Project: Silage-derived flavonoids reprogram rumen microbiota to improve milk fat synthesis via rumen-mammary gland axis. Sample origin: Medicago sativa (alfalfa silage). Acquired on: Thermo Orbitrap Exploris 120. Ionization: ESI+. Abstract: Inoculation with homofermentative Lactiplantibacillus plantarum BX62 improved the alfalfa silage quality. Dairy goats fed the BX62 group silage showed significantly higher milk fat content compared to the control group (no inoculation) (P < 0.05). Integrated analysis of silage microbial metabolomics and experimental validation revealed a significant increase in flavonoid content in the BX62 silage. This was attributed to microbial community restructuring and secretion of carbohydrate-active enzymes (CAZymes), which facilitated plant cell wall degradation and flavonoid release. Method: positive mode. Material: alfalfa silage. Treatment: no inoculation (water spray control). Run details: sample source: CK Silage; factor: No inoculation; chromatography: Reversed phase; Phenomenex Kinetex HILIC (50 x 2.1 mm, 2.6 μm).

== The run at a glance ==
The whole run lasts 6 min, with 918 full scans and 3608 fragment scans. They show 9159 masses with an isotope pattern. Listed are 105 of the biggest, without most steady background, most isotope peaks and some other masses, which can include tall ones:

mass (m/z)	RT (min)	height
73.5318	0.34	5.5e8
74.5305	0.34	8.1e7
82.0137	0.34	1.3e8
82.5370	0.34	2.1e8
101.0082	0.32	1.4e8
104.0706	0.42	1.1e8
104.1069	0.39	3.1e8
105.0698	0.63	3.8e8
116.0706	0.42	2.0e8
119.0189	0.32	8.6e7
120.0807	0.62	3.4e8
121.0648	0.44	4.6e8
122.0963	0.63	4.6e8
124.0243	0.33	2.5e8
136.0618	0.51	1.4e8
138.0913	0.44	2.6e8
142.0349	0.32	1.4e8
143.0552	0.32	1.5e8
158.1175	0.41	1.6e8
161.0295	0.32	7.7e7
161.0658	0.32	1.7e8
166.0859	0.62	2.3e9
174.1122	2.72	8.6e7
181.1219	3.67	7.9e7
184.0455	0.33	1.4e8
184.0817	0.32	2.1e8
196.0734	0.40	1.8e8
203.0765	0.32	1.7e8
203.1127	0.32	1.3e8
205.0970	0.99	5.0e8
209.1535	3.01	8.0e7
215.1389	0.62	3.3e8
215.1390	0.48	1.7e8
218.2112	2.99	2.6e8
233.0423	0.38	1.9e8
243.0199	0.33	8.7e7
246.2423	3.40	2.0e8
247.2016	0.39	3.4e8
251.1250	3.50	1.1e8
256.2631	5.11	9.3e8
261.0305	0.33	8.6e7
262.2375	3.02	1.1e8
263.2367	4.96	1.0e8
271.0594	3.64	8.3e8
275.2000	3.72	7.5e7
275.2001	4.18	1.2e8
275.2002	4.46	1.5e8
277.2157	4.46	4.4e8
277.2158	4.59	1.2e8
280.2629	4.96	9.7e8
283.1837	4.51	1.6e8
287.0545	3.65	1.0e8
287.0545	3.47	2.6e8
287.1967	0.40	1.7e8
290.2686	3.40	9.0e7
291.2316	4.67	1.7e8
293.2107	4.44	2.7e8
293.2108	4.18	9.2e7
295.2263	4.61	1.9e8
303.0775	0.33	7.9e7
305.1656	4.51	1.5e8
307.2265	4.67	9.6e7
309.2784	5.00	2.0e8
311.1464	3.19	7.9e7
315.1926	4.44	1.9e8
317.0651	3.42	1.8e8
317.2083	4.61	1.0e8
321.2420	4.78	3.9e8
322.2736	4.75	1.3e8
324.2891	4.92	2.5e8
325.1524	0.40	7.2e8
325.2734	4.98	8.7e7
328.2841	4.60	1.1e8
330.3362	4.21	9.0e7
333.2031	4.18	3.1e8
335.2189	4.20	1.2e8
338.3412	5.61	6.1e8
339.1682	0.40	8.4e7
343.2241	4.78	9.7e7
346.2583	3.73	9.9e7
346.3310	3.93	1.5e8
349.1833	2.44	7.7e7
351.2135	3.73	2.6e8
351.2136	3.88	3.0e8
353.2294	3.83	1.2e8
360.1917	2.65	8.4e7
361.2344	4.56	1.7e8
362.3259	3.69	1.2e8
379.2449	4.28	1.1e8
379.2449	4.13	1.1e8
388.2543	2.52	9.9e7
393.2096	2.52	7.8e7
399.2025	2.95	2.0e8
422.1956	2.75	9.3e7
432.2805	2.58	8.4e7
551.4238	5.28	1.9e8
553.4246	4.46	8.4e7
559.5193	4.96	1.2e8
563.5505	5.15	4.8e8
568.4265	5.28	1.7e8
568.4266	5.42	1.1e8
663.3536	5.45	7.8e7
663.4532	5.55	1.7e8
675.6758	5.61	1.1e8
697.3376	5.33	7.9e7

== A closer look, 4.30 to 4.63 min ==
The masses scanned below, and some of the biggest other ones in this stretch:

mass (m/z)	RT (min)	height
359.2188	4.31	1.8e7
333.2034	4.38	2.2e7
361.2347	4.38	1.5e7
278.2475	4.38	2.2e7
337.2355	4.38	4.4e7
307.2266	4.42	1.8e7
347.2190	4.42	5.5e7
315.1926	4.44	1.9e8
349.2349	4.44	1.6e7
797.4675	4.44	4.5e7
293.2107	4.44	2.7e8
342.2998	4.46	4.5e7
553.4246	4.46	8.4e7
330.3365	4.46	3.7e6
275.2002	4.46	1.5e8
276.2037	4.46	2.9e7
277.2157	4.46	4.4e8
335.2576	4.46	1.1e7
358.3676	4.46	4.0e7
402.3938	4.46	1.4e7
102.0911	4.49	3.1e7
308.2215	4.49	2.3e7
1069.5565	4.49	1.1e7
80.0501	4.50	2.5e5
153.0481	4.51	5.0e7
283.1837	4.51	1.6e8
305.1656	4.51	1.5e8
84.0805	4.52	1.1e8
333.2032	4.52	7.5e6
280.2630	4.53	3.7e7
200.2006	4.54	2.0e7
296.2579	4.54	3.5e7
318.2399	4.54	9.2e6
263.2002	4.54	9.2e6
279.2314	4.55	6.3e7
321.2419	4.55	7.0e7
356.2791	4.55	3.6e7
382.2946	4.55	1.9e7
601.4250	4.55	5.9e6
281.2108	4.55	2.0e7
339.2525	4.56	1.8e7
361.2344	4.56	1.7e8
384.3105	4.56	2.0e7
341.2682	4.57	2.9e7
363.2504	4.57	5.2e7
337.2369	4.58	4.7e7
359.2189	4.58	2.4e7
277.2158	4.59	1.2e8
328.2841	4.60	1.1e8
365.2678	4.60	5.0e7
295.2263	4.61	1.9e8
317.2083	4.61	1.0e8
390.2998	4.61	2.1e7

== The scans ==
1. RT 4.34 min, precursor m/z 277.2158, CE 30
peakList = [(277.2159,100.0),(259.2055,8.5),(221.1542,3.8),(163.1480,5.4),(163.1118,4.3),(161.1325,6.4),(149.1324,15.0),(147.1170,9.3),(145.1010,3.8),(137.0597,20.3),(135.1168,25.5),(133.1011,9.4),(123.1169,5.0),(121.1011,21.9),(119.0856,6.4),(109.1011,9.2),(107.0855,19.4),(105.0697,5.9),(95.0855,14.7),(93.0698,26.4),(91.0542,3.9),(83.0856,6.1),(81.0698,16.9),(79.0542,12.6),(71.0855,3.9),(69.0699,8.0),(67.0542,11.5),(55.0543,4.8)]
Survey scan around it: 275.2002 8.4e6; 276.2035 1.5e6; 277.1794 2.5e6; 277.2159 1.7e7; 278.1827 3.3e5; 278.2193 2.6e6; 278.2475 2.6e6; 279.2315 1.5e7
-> Ion formula C18H29O2+; adduct and structure open. Class: Fatty Acyls.
Peak formulas, by exact mass: 55.0543 C4H7+ | 67.0542 C5H7+ | 69.0699 C5H9+ | 71.0855 C5H11+ | 79.0542 C6H7+ | 81.0698 C6H9+ | 83.0856 C6H11+ | 91.0542 C7H7+ | 93.0698 C7H9+ | 95.0855 C7H11+ | 105.0697 C8H9+ | 107.0855 C8H11+ | 109.1011 C8H13+ | 119.0856 C9H11+ | 121.1011 C9H13+ | 123.1169 C9H15+ | 133.1011 C10H13+ | 135.1168 C10H15+ | 137.0597 C8H9O2+ | 145.1010 C11H13+ | 147.1170 C11H15+ | 149.1324 C11H17+ | 161.1325 C12H17+ | 163.1118 C11H15O+ | 163.1480 C12H19+ | 221.1542 C14H21O2+ | 259.2055 C18H27O+ | 277.2159 C18H29O2+ (precursor)

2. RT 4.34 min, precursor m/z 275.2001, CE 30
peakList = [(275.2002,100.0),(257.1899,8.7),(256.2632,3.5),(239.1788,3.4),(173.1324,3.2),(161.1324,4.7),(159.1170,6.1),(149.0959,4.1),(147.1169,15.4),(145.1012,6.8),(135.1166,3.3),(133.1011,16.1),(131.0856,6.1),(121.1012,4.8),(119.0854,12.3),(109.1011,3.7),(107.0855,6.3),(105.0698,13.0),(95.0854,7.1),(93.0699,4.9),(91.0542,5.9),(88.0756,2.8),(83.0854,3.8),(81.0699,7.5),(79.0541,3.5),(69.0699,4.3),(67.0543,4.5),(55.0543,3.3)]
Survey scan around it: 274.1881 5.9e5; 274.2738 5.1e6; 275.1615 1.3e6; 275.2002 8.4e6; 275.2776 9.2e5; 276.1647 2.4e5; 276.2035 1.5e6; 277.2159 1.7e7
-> Ion formula C18H27O2+; adduct and structure open. Class: Fatty Acyls.
Peak formulas, by exact mass: 55.0543 C4H7+ | 67.0543 C5H7+ | 69.0699 C5H9+ | 79.0541 C6H7+ | 81.0699 C6H9+ | 83.0854 C6H11+ | 91.0542 C7H7+ | 93.0699 C7H9+ | 95.0854 C7H11+ | 105.0698 C8H9+ | 107.0855 C8H11+ | 109.1011 C8H13+ | 119.0854 C9H11+ | 121.1012 C9H13+ | 131.0856 C10H11+ | 133.1011 C10H13+ | 135.1166 C10H15+ | 145.1012 C11H13+ | 147.1169 C11H15+ | 149.0959 C10H13O+ | 159.1170 C12H15+ | 161.1324 C12H17+ | 173.1324 C13H17+ | 239.1788 C18H23+ | 257.1899 C18H25O+ | 275.2002 C18H27O2+ (precursor)

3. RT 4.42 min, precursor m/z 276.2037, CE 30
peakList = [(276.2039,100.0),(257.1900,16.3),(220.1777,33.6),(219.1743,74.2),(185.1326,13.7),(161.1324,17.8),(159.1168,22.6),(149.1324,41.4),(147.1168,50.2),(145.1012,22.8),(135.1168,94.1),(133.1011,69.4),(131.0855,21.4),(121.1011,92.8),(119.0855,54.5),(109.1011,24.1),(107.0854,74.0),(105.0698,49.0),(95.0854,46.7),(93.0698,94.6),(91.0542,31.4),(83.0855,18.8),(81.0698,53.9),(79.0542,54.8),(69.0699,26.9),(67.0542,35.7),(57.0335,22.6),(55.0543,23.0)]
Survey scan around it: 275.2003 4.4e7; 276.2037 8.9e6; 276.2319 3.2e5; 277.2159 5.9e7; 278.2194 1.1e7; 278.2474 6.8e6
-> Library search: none. No confident formula. Small ions: 149.1324 C11H17+, 135.1168 C10H15+, 121.1011 C9H13+, 109.1011 C8H13+, 107.0854 C8H11+, 95.0854 C7H11+, 93.0698 C7H9+, 83.0855 C6H11+, 81.0698 C6H9+, 79.0542 C6H7+, 69.0699 C5H9+, 67.0542 C5H7+, 57.0335 C3H5O+, 55.0543 C4H7+.

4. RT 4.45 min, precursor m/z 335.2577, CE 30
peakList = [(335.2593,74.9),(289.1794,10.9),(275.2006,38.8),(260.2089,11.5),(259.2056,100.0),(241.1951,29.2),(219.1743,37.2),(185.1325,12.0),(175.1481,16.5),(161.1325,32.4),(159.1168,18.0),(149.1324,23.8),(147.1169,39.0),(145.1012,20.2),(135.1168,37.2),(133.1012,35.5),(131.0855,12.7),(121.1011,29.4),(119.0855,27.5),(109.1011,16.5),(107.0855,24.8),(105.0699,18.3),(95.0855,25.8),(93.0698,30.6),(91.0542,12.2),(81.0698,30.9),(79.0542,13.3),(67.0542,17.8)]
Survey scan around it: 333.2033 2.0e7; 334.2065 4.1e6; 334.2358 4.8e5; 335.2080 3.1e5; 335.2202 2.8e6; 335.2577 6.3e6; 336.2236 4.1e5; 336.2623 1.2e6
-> Ion formula C21H35O3+; adduct and structure open.
Peak formulas, by exact mass: 67.0542 C5H7+ | 79.0542 C6H7+ | 81.0698 C6H9+ | 91.0542 C7H7+ | 93.0698 C7H9+ | 95.0855 C7H11+ | 105.0699 C8H9+ | 107.0855 C8H11+ | 109.1011 C8H13+ | 119.0855 C9H11+ | 121.1011 C9H13+ | 131.0855 C10H11+ | 133.1012 C10H13+ | 135.1168 C10H15+ | 145.1012 C11H13+ | 147.1169 C11H15+ | 149.1324 C11H17+ | 159.1168 C12H15+ | 161.1325 C12H17+ | 175.1481 C13H19+ | 219.1743 C15H23O+ | 241.1951 C18H25+ | 259.2056 C18H27O+ | 275.2006 C18H27O2+ | 335.2593 C21H35O3+ (precursor)

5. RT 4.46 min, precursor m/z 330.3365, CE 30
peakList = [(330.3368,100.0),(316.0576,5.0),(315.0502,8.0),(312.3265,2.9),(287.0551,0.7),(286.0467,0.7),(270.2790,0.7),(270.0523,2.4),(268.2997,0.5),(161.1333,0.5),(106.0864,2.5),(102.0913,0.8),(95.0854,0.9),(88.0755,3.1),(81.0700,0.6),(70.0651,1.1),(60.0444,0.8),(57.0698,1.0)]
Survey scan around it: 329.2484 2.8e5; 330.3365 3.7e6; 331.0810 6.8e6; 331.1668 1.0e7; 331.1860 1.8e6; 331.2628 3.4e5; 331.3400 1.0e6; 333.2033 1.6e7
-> Ion formula C20H44NO2+; adduct and structure open. The spectrum may be mixed.

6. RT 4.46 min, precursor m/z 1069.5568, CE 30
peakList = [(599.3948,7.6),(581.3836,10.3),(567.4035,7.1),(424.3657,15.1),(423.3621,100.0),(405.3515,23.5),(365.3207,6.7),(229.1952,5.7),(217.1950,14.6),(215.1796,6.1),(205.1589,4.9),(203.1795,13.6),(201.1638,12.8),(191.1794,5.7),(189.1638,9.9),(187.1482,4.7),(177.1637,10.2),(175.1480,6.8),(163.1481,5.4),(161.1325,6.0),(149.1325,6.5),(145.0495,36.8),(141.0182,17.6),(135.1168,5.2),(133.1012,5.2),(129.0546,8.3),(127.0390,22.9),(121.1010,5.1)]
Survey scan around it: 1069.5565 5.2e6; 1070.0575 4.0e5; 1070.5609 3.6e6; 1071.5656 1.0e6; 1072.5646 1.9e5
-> [M+H]+ of C54H84O21; a weak lead is Soyasaponin bg, CC1=C(O)C(=O)CC(OC2CC(C)(C)CC3C4=CCC5C6(C)CCC(OC7OC(C(=O)O)C(O)C(O)C7OC7OC(CO)C(O)C(O)C7OC7OC(C)C(O)C(O)C7O)C(C)(CO)C6CCC5(C)C4(C)CCC23C)O1 or something close to it.
Peak formulas, by exact mass: 121.1010 C9H13+ | 127.0390 C6H7O3+ | 129.0546 C6H9O3+ | 133.1012 C10H13+ | 135.1168 C10H15+ | 141.0182 C6H5O4+ | 145.0495 C6H9O4+ | 149.1325 C11H17+ | 161.1325 C12H17+ | 163.1481 C12H19+ | 175.1480 C13H19+ | 177.1637 C13H21+ | 187.1482 C14H19+ | 189.1638 C14H21+ | 191.1794 C14H23+ | 201.1638 C15H21+ | 203.1795 C15H23+ | 205.1589 C14H21O+ | 215.1796 C16H23+ | 217.1950 C16H25+ | 229.1952 C17H25+ | 365.3207 C27H41+ | 405.3515 C30H45+ | 423.3621 C30H47O+ | 599.3948 C36H55O7+

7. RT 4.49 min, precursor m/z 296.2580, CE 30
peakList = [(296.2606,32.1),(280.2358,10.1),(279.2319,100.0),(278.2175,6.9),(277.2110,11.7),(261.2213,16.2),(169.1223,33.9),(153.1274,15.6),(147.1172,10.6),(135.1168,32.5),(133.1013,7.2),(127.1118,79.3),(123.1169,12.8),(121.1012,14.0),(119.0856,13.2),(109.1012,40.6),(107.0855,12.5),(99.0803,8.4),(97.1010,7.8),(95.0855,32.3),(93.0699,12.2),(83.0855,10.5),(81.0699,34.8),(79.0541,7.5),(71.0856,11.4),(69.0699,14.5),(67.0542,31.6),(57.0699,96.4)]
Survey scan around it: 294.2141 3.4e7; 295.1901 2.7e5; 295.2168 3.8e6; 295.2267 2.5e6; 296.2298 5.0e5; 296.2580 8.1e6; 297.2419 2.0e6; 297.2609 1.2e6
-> Ion formula C18H34NO2+; adduct and structure open.
Peak formulas, by exact mass: 57.0699 C4H9+ | 67.0542 C5H7+ | 69.0699 C5H9+ | 71.0856 C5H11+ | 79.0541 C6H7+ | 81.0699 C6H9+ | 83.0855 C6H11+ | 93.0699 C7H9+ | 95.0855 C7H11+ | 97.1010 C7H13+ | 99.0803 C6H11O+ | 107.0855 C8H11+ | 109.1012 C8H13+ | 119.0856 C9H11+ | 121.1012 C9H13+ | 123.1169 C9H15+ | 127.1118 C8H15O+ | 133.1013 C10H13+ | 135.1168 C10H15+ | 147.1172 C11H15+ | 153.1274 C10H17O+ | 169.1223 C10H17O2+ | 261.2213 C18H29O+ | 279.2319 C18H31O2+ | 296.2606 C18H34NO2+ (precursor)

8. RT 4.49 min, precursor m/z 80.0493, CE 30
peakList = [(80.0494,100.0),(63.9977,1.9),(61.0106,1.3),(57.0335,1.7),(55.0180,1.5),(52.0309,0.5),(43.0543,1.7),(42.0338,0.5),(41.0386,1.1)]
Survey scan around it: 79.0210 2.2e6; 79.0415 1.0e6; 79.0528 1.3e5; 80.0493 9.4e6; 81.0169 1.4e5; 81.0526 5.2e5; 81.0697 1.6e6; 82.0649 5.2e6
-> Best ion formula, uncertain: C5H6N+.

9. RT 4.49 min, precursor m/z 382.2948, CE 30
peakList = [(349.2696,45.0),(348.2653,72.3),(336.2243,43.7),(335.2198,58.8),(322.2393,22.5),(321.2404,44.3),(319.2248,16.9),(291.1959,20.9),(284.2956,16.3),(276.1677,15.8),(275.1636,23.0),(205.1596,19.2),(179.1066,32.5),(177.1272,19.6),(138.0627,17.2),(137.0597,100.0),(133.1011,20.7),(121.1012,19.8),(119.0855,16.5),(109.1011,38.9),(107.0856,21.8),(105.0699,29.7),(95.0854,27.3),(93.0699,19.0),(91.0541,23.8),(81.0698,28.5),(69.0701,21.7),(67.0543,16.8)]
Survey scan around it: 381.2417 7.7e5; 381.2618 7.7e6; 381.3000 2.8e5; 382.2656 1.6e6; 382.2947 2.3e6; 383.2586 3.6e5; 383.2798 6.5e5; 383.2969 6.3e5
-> C22H40NO4+; most likely C22H36O4 as [M+NH4]+. No structure assigned.
Peak formulas, by exact mass: 67.0543 C5H7+ | 69.0701 C5H9+ | 81.0698 C6H9+ | 91.0541 C7H7+ | 93.0699 C7H9+ | 95.0854 C7H11+ | 105.0699 C8H9+ | 107.0856 C8H11+ | 109.1011 C8H13+ | 119.0855 C9H11+ | 121.1012 C9H13+ | 133.1011 C10H13+ | 137.0597 C8H9O2+ | 177.1272 C12H17O+ | 179.1066 C11H15O2+ | 205.1596 C14H21O+ | 284.2956 C18H38NO+ | 348.2653 C22H36O3+•

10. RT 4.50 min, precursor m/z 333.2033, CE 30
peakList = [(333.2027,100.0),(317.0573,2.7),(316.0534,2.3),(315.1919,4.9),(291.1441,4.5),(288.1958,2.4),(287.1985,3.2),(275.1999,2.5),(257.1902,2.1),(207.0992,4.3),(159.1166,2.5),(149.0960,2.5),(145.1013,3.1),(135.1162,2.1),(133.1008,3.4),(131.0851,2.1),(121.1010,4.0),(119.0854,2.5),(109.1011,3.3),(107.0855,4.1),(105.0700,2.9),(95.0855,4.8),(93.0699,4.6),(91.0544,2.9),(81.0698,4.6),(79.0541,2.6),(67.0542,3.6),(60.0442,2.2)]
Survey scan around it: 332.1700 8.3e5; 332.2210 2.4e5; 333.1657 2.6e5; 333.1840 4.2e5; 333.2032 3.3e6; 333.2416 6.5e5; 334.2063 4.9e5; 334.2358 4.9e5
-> C18H30NaO4+; most likely C18H30O4 as [M+Na]+. No structure assigned.
Peak formulas, by exact mass: 67.0542 C5H7+ | 79.0541 C6H7+ | 81.0698 C6H9+ | 91.0544 C7H7+ | 93.0699 C7H9+ | 95.0855 C7H11+ | 105.0700 C8H9+ | 107.0855 C8H11+ | 109.1011 C8H13+ | 119.0854 C9H11+ | 121.1010 C9H13+ | 131.0851 C10H11+ | 133.1008 C10H13+ | 135.1162 C10H15+ | 145.1013 C11H13+ | 149.0960 C10H13O+ | 159.1166 C12H15+ | 207.0992 C10H16NaO3+ | 257.1902 C18H25O+ | 275.1999 C18H27O2+ | 287.1985 C17H28NaO2+ | 315.1919 C18H28NaO3+ | 333.2027 C18H30NaO4+ (precursor)

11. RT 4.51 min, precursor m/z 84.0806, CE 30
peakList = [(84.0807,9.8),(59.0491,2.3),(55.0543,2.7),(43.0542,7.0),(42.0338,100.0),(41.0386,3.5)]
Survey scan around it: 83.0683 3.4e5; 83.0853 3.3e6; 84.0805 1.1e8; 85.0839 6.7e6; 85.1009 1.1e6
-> Ion formula C5H10N+; adduct and structure open. Class: Organonitrogen compounds.
Peak formulas, by exact mass: 42.0338 C2H4N+ | 43.0542 C3H7+ | 84.0807 C5H10N+ (precursor)

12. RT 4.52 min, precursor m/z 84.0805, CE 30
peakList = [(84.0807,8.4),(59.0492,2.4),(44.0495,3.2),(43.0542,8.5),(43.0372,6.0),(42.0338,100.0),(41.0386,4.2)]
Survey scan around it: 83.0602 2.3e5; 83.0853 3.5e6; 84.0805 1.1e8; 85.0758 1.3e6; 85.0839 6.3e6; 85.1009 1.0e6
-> C5H10N+; most likely C5H9N as [M+H]+. No structure assigned.
Peak formulas, by exact mass: 41.0386 C3H5+ | 42.0338 C2H4N+ | 43.0542 C3H7+ | 84.0807 C5H10N+ (precursor)
Ranked candidates for C5H9N [M+H]+: Isovaleronitrile, CC(C)CC#N: 0.32 | not listed: 0.68

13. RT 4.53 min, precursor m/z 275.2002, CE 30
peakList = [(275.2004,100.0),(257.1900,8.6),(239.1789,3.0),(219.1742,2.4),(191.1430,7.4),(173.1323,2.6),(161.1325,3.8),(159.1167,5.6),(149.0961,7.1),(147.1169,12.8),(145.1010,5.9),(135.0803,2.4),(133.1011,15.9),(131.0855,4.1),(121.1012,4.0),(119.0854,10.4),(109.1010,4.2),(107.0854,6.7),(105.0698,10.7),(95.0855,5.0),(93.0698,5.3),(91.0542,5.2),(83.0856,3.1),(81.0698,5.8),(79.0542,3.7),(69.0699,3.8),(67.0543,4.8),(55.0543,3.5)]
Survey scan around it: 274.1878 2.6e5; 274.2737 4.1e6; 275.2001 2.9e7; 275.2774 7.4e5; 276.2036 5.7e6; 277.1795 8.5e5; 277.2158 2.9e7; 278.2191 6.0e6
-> Ion formula C18H27O2+; adduct and structure open. Class: Fatty Acyls.
Peak formulas, by exact mass: 55.0543 C4H7+ | 67.0543 C5H7+ | 69.0699 C5H9+ | 79.0542 C6H7+ | 81.0698 C6H9+ | 83.0856 C6H11+ | 91.0542 C7H7+ | 93.0698 C7H9+ | 95.0855 C7H11+ | 105.0698 C8H9+ | 107.0854 C8H11+ | 109.1010 C8H13+ | 119.0854 C9H11+ | 121.1012 C9H13+ | 131.0855 C10H11+ | 133.1011 C10H13+ | 135.0803 C9H11O+ | 145.1010 C11H13+ | 147.1169 C11H15+ | 149.0961 C10H13O+ | 159.1167 C12H15+ | 161.1325 C12H17+ | 173.1323 C13H17+ | 191.1430 C13H19O+ | 219.1742 C15H23O+ | 239.1789 C18H23+ | 257.1900 C18H25O+ | 275.2004 C18H27O2+ (precursor)

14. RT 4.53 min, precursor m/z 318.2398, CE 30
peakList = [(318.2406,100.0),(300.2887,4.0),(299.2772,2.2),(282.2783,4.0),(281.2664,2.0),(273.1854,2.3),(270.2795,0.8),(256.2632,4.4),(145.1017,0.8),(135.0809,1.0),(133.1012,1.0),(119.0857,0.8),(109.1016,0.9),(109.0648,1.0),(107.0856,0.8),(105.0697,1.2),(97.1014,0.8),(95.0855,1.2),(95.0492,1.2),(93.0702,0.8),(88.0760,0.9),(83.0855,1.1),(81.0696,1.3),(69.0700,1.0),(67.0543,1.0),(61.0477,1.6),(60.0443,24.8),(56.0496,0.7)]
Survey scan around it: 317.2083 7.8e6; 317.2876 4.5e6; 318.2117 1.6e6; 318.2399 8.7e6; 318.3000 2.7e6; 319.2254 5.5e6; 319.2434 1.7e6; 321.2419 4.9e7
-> Appears at about the same time as scan 7, and the two masses fit one molecule, C18H33NO2, as [M+H]+ there and [M+Na]+ here. A weak lead: FA 18:2;O amide, C18H33NO2, [M+Na]+. Another ion of the same compound would help confirm this.
Peak formulas, by exact mass: 60.0443 C2H6NO+ | 81.0696 C6H9+ | 83.0855 C6H11+ | 95.0492 C6H7O+ | 95.0855 C7H11+ | 105.0697 C8H9+ | 109.0648 C7H9O+ | 318.2406 C18H33NNaO2+ (precursor)

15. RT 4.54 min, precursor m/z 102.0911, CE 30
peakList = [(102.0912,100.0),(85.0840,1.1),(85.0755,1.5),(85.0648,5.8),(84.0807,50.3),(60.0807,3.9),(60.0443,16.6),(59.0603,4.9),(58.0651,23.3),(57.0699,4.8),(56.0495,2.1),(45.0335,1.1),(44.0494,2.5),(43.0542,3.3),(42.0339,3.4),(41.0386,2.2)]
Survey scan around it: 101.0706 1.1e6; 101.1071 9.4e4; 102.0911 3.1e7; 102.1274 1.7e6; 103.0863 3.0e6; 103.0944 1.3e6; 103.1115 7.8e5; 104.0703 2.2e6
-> Ion formula C5H12NO+; adduct and structure open. Possibly formed in the source.
Peak formulas, by exact mass: 41.0386 C3H5+ | 42.0339 C2H4N+ | 43.0542 C3H7+ | 44.0494 C2H6N+ | 56.0495 C3H6N+ | 57.0699 C4H9+ | 58.0651 C3H8N+ | 60.0443 C2H6NO+ | 60.0807 C3H10N+ | 84.0807 C5H10N+ | 85.0648 C5H9O+ | 102.0912 C5H12NO+ (precursor)

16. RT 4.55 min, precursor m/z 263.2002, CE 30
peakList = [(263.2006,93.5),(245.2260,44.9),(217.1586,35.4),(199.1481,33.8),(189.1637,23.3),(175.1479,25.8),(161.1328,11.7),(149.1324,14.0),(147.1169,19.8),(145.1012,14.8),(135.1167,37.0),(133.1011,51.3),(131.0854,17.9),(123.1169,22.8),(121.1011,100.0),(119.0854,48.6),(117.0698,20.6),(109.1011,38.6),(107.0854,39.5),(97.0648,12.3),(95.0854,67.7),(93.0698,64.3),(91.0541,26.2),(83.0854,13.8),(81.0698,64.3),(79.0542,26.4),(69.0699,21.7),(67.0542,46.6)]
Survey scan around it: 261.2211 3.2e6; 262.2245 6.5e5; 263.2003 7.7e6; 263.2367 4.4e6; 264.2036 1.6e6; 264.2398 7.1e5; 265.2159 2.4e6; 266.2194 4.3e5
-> Ion formula C17H27O2+; adduct and structure open. Class: Fatty Acyls.
Peak formulas, by exact mass: 67.0542 C5H7+ | 69.0699 C5H9+ | 79.0542 C6H7+ | 81.0698 C6H9+ | 83.0854 C6H11+ | 91.0541 C7H7+ | 93.0698 C7H9+ | 95.0854 C7H11+ | 97.0648 C6H9O+ | 107.0854 C8H11+ | 109.1011 C8H13+ | 117.0698 C9H9+ | 119.0854 C9H11+ | 121.1011 C9H13+ | 123.1169 C9H15+ | 131.0854 C10H11+ | 133.1011 C10H13+ | 135.1167 C10H15+ | 145.1012 C11H13+ | 147.1169 C11H15+ | 149.1324 C11H17+ | 161.1328 C12H17+ | 175.1479 C13H19+ | 189.1637 C14H21+ | 199.1481 C15H19+ | 217.1586 C15H21O+ | 263.2006 C17H27O2+ (precursor)

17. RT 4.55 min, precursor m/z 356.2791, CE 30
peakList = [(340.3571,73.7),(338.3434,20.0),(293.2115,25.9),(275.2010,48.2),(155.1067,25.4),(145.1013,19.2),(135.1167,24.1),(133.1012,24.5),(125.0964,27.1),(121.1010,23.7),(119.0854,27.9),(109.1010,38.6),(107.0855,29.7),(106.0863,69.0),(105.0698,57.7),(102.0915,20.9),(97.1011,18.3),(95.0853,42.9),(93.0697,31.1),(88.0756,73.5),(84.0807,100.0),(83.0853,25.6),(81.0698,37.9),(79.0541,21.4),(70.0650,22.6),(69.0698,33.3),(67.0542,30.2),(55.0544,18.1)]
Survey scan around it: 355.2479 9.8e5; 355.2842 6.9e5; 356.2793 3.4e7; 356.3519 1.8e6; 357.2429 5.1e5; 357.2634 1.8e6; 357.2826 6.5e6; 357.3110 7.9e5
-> Ion formula C20H38NO4+; adduct and structure open.
Peak formulas, by exact mass: 55.0544 C4H7+ | 67.0542 C5H7+ | 69.0698 C5H9+ | 79.0541 C6H7+ | 81.0698 C6H9+ | 83.0853 C6H11+ | 93.0697 C7H9+ | 95.0853 C7H11+ | 97.1011 C7H13+ | 105.0698 C8H9+ | 107.0855 C8H11+ | 109.1010 C8H13+ | 119.0854 C9H11+ | 121.1010 C9H13+ | 125.0964 C8H13O+ | 133.1012 C10H13+ | 135.1167 C10H15+ | 145.1013 C11H13+ | 155.1067 C9H15O2+ | 275.2010 C18H27O2+ | 293.2115 C18H29O3+

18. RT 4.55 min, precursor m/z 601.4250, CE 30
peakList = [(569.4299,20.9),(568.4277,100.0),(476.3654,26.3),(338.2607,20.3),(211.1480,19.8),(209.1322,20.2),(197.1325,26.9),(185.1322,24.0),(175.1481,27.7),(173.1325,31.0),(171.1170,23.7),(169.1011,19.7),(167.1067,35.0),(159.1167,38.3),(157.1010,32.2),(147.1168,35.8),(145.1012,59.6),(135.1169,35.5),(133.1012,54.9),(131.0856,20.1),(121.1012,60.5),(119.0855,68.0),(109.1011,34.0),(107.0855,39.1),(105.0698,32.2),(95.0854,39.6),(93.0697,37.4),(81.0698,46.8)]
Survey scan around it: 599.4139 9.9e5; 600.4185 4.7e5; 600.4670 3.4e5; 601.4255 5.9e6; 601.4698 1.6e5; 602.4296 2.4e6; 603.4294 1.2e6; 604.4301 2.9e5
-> Ion formula C40H57O4+; adduct and structure open.
Peak formulas, by exact mass: 81.0698 C6H9+ | 93.0697 C7H9+ | 95.0854 C7H11+ | 105.0698 C8H9+ | 107.0855 C8H11+ | 109.1011 C8H13+ | 119.0855 C9H11+ | 121.1012 C9H13+ | 131.0856 C10H11+ | 133.1012 C10H13+ | 135.1169 C10H15+ | 145.1012 C11H13+ | 147.1168 C11H15+ | 157.1010 C12H13+ | 159.1167 C12H15+ | 167.1067 C10H15O2+ | 169.1011 C13H13+ | 171.1170 C13H15+ | 173.1325 C13H17+ | 175.1481 C13H19+ | 185.1322 C14H17+ | 197.1325 C15H17+ | 209.1322 C16H17+ | 211.1480 C16H19+ | 338.2607 C24H34O+• | 476.3654 C33H48O2+•

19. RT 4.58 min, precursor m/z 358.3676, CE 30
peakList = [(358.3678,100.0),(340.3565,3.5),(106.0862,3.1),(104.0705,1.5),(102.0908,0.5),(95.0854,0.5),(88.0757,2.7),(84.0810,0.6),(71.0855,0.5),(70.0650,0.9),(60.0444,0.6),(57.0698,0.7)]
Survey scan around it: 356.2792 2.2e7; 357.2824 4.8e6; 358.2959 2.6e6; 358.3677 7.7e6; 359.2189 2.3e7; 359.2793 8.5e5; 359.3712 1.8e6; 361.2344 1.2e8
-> Ion formula C22H48NO2+; adduct and structure open.
Peak formulas, by exact mass: 57.0698 C4H9+ | 71.0855 C5H11+ | 95.0854 C7H11+ | 340.3565 C22H46NO+ | 358.3678 C22H48NO2+ (precursor)

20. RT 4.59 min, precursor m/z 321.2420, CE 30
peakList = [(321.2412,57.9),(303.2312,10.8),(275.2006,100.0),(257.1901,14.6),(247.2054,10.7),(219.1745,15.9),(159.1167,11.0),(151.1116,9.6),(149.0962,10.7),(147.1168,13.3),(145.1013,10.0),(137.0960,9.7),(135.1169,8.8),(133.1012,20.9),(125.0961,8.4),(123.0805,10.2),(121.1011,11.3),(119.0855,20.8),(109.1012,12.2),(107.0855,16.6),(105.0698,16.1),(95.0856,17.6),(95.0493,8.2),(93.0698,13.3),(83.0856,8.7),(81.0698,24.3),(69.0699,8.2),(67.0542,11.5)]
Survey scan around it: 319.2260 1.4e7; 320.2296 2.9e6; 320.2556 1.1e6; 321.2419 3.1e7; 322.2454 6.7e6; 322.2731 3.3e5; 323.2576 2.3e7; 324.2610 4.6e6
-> Comes out with scan 17, and together they fit one molecule, C20H34O4, as [M+NH4]+ there and [M+H-H2O]+ here. That would make the ion C20H33O3+.
Peak formulas, by exact mass: 67.0542 C5H7+ | 69.0699 C5H9+ | 81.0698 C6H9+ | 83.0856 C6H11+ | 93.0698 C7H9+ | 95.0493 C6H7O+ | 95.0856 C7H11+ | 105.0698 C8H9+ | 107.0855 C8H11+ | 109.1012 C8H13+ | 119.0855 C9H11+ | 121.1011 C9H13+ | 123.0805 C8H11O+ | 125.0961 C8H13O+ | 133.1012 C10H13+ | 135.1169 C10H15+ | 137.0960 C9H13O+ | 145.1013 C11H13+ | 147.1168 C11H15+ | 149.0962 C10H13O+ | 151.1116 C10H15O+ | 159.1167 C12H15+ | 219.1745 C15H23O+ | 247.2054 C17H27O+ | 257.1901 C18H25O+ | 275.2006 C18H27O2+ | 303.2312 C20H31O2+ | 321.2412 C20H33O3+ (precursor)

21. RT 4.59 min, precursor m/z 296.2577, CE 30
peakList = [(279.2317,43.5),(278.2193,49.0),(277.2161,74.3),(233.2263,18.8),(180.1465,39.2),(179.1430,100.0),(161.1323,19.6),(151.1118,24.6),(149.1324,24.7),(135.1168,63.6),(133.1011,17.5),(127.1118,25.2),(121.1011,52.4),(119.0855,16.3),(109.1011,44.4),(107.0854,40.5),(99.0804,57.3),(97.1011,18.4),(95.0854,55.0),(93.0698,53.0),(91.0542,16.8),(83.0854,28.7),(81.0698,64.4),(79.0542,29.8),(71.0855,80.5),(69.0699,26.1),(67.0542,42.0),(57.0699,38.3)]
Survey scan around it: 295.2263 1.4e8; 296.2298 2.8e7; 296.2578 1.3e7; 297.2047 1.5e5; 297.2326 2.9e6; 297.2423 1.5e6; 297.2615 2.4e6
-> Comes out with scan 14, and the two masses fit one molecule, C18H33NO2, as [M+Na]+ there and [M+H]+ here. The ion is then C18H34NO2+.
Peak formulas, by exact mass: 57.0699 C4H9+ | 67.0542 C5H7+ | 69.0699 C5H9+ | 71.0855 C5H11+ | 79.0542 C6H7+ | 81.0698 C6H9+ | 83.0854 C6H11+ | 91.0542 C7H7+ | 93.0698 C7H9+ | 95.0854 C7H11+ | 97.1011 C7H13+ | 99.0804 C6H11O+ | 107.0854 C8H11+ | 109.1011 C8H13+ | 119.0855 C9H11+ | 121.1011 C9H13+ | 127.1118 C8H15O+ | 133.1011 C10H13+ | 135.1168 C10H15+ | 149.1324 C11H17+ | 151.1118 C10H15O+ | 161.1323 C12H17+ | 179.1430 C12H19O+ | 233.2263 C17H29+ | 279.2317 C18H31O2+

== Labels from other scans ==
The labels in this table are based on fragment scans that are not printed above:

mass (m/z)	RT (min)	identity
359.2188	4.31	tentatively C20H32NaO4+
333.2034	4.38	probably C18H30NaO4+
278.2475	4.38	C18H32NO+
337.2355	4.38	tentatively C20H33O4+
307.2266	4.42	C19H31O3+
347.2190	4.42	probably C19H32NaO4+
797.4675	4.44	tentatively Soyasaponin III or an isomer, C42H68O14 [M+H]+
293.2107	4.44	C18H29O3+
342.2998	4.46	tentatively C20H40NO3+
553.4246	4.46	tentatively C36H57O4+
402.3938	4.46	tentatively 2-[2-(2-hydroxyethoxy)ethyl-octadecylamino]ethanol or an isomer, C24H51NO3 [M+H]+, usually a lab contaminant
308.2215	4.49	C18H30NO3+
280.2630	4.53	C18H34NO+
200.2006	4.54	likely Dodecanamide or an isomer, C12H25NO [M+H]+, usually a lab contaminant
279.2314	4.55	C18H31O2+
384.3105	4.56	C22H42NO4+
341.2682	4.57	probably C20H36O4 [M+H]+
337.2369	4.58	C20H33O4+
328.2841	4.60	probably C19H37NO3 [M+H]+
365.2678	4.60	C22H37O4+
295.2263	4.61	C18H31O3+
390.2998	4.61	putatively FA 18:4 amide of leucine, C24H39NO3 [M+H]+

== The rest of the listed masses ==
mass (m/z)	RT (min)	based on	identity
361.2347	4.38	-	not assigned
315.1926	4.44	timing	probably [M+Na]+ of the molecule that gives 293.2107 (C18H28O3)
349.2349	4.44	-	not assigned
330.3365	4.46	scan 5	probably C20H44NO2+ (the spectrum may be mixed)
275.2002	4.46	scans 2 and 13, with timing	probably [M+H-H2O]+ of the molecule that gives 293.2107 (C18H28O3)
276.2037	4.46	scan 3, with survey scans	probably an isotope peak of 275.2002
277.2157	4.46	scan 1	C18H29O2+
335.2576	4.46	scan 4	C21H35O3+
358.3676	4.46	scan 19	C22H48NO2+
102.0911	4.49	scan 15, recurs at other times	C5H12NO+ (perhaps background, or a peak's tail)
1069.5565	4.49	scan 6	tentatively Soyasaponin bg or an isomer, C54H84O21 [M+H]+
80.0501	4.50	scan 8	tentatively C5H6N+
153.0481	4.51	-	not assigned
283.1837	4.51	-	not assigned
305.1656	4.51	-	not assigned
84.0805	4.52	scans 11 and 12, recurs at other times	probably C5H9N [M+H]+ (perhaps background, or a peak's tail)
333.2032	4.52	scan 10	probably C18H30O4 [M+Na]+
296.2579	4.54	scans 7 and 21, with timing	probably [M+H]+ of the molecule that gives 318.2399 (tentatively FA 18:2;O amide)
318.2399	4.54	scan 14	tentatively FA 18:2;O amide, C18H33NO2 [M+Na]+
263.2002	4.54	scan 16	C17H27O2+
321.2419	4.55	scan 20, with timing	probably [M+H-H2O]+ of the molecule that gives 356.2791 (C20H34O4)
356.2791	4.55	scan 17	C20H38NO4+, which with 339.2525, 361.2344 and 321.2419 fits [M+NH4]+ of C20H34O4
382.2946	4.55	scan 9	probably C22H36O4 [M+NH4]+
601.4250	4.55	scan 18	C40H57O4+
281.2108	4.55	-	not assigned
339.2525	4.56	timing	probably [M+H]+ of the molecule that gives 356.2791 (C20H34O4)
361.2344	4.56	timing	probably [M+Na]+ of the molecule that gives 356.2791 (C20H34O4)
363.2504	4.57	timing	probably [M+Na]+ of the molecule that gives 341.2682 (C20H36O4)
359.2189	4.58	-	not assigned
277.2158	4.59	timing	probably [M+H-H2O]+ of the molecule that gives 295.2263 (C18H30O3)
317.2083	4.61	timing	probably [M+Na]+ of the molecule that gives 295.2263 (C18H30O3)

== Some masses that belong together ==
- At 4.44 min, 3 masses probably come from one molecule, C18H28O3: 293.2107 [M+H]+, 315.1926 [M+Na]+ and 275.2002 [M+H-H2O]+.
- At 4.54 min, 2 masses probably come from one molecule, tentatively FA 18:2;O amide (C18H33NO2): 318.2399 [M+Na]+ and 296.2579 [M+H]+.
- At 4.55 min, 4 masses probably come from one molecule, C20H34O4: 356.2791 [M+NH4]+, 339.2525 [M+H]+, 361.2344 [M+Na]+ and 321.2419 [M+H-H2O]+.
- At 4.57 min, 2 masses probably come from one molecule, C20H36O4: 341.2682 [M+H]+ and 363.2504 [M+Na]+.
- At 4.61 min, 3 masses probably come from one molecule, C18H30O3: 295.2263 [M+H]+, 317.2083 [M+Na]+ and 277.2158 [M+H-H2O]+.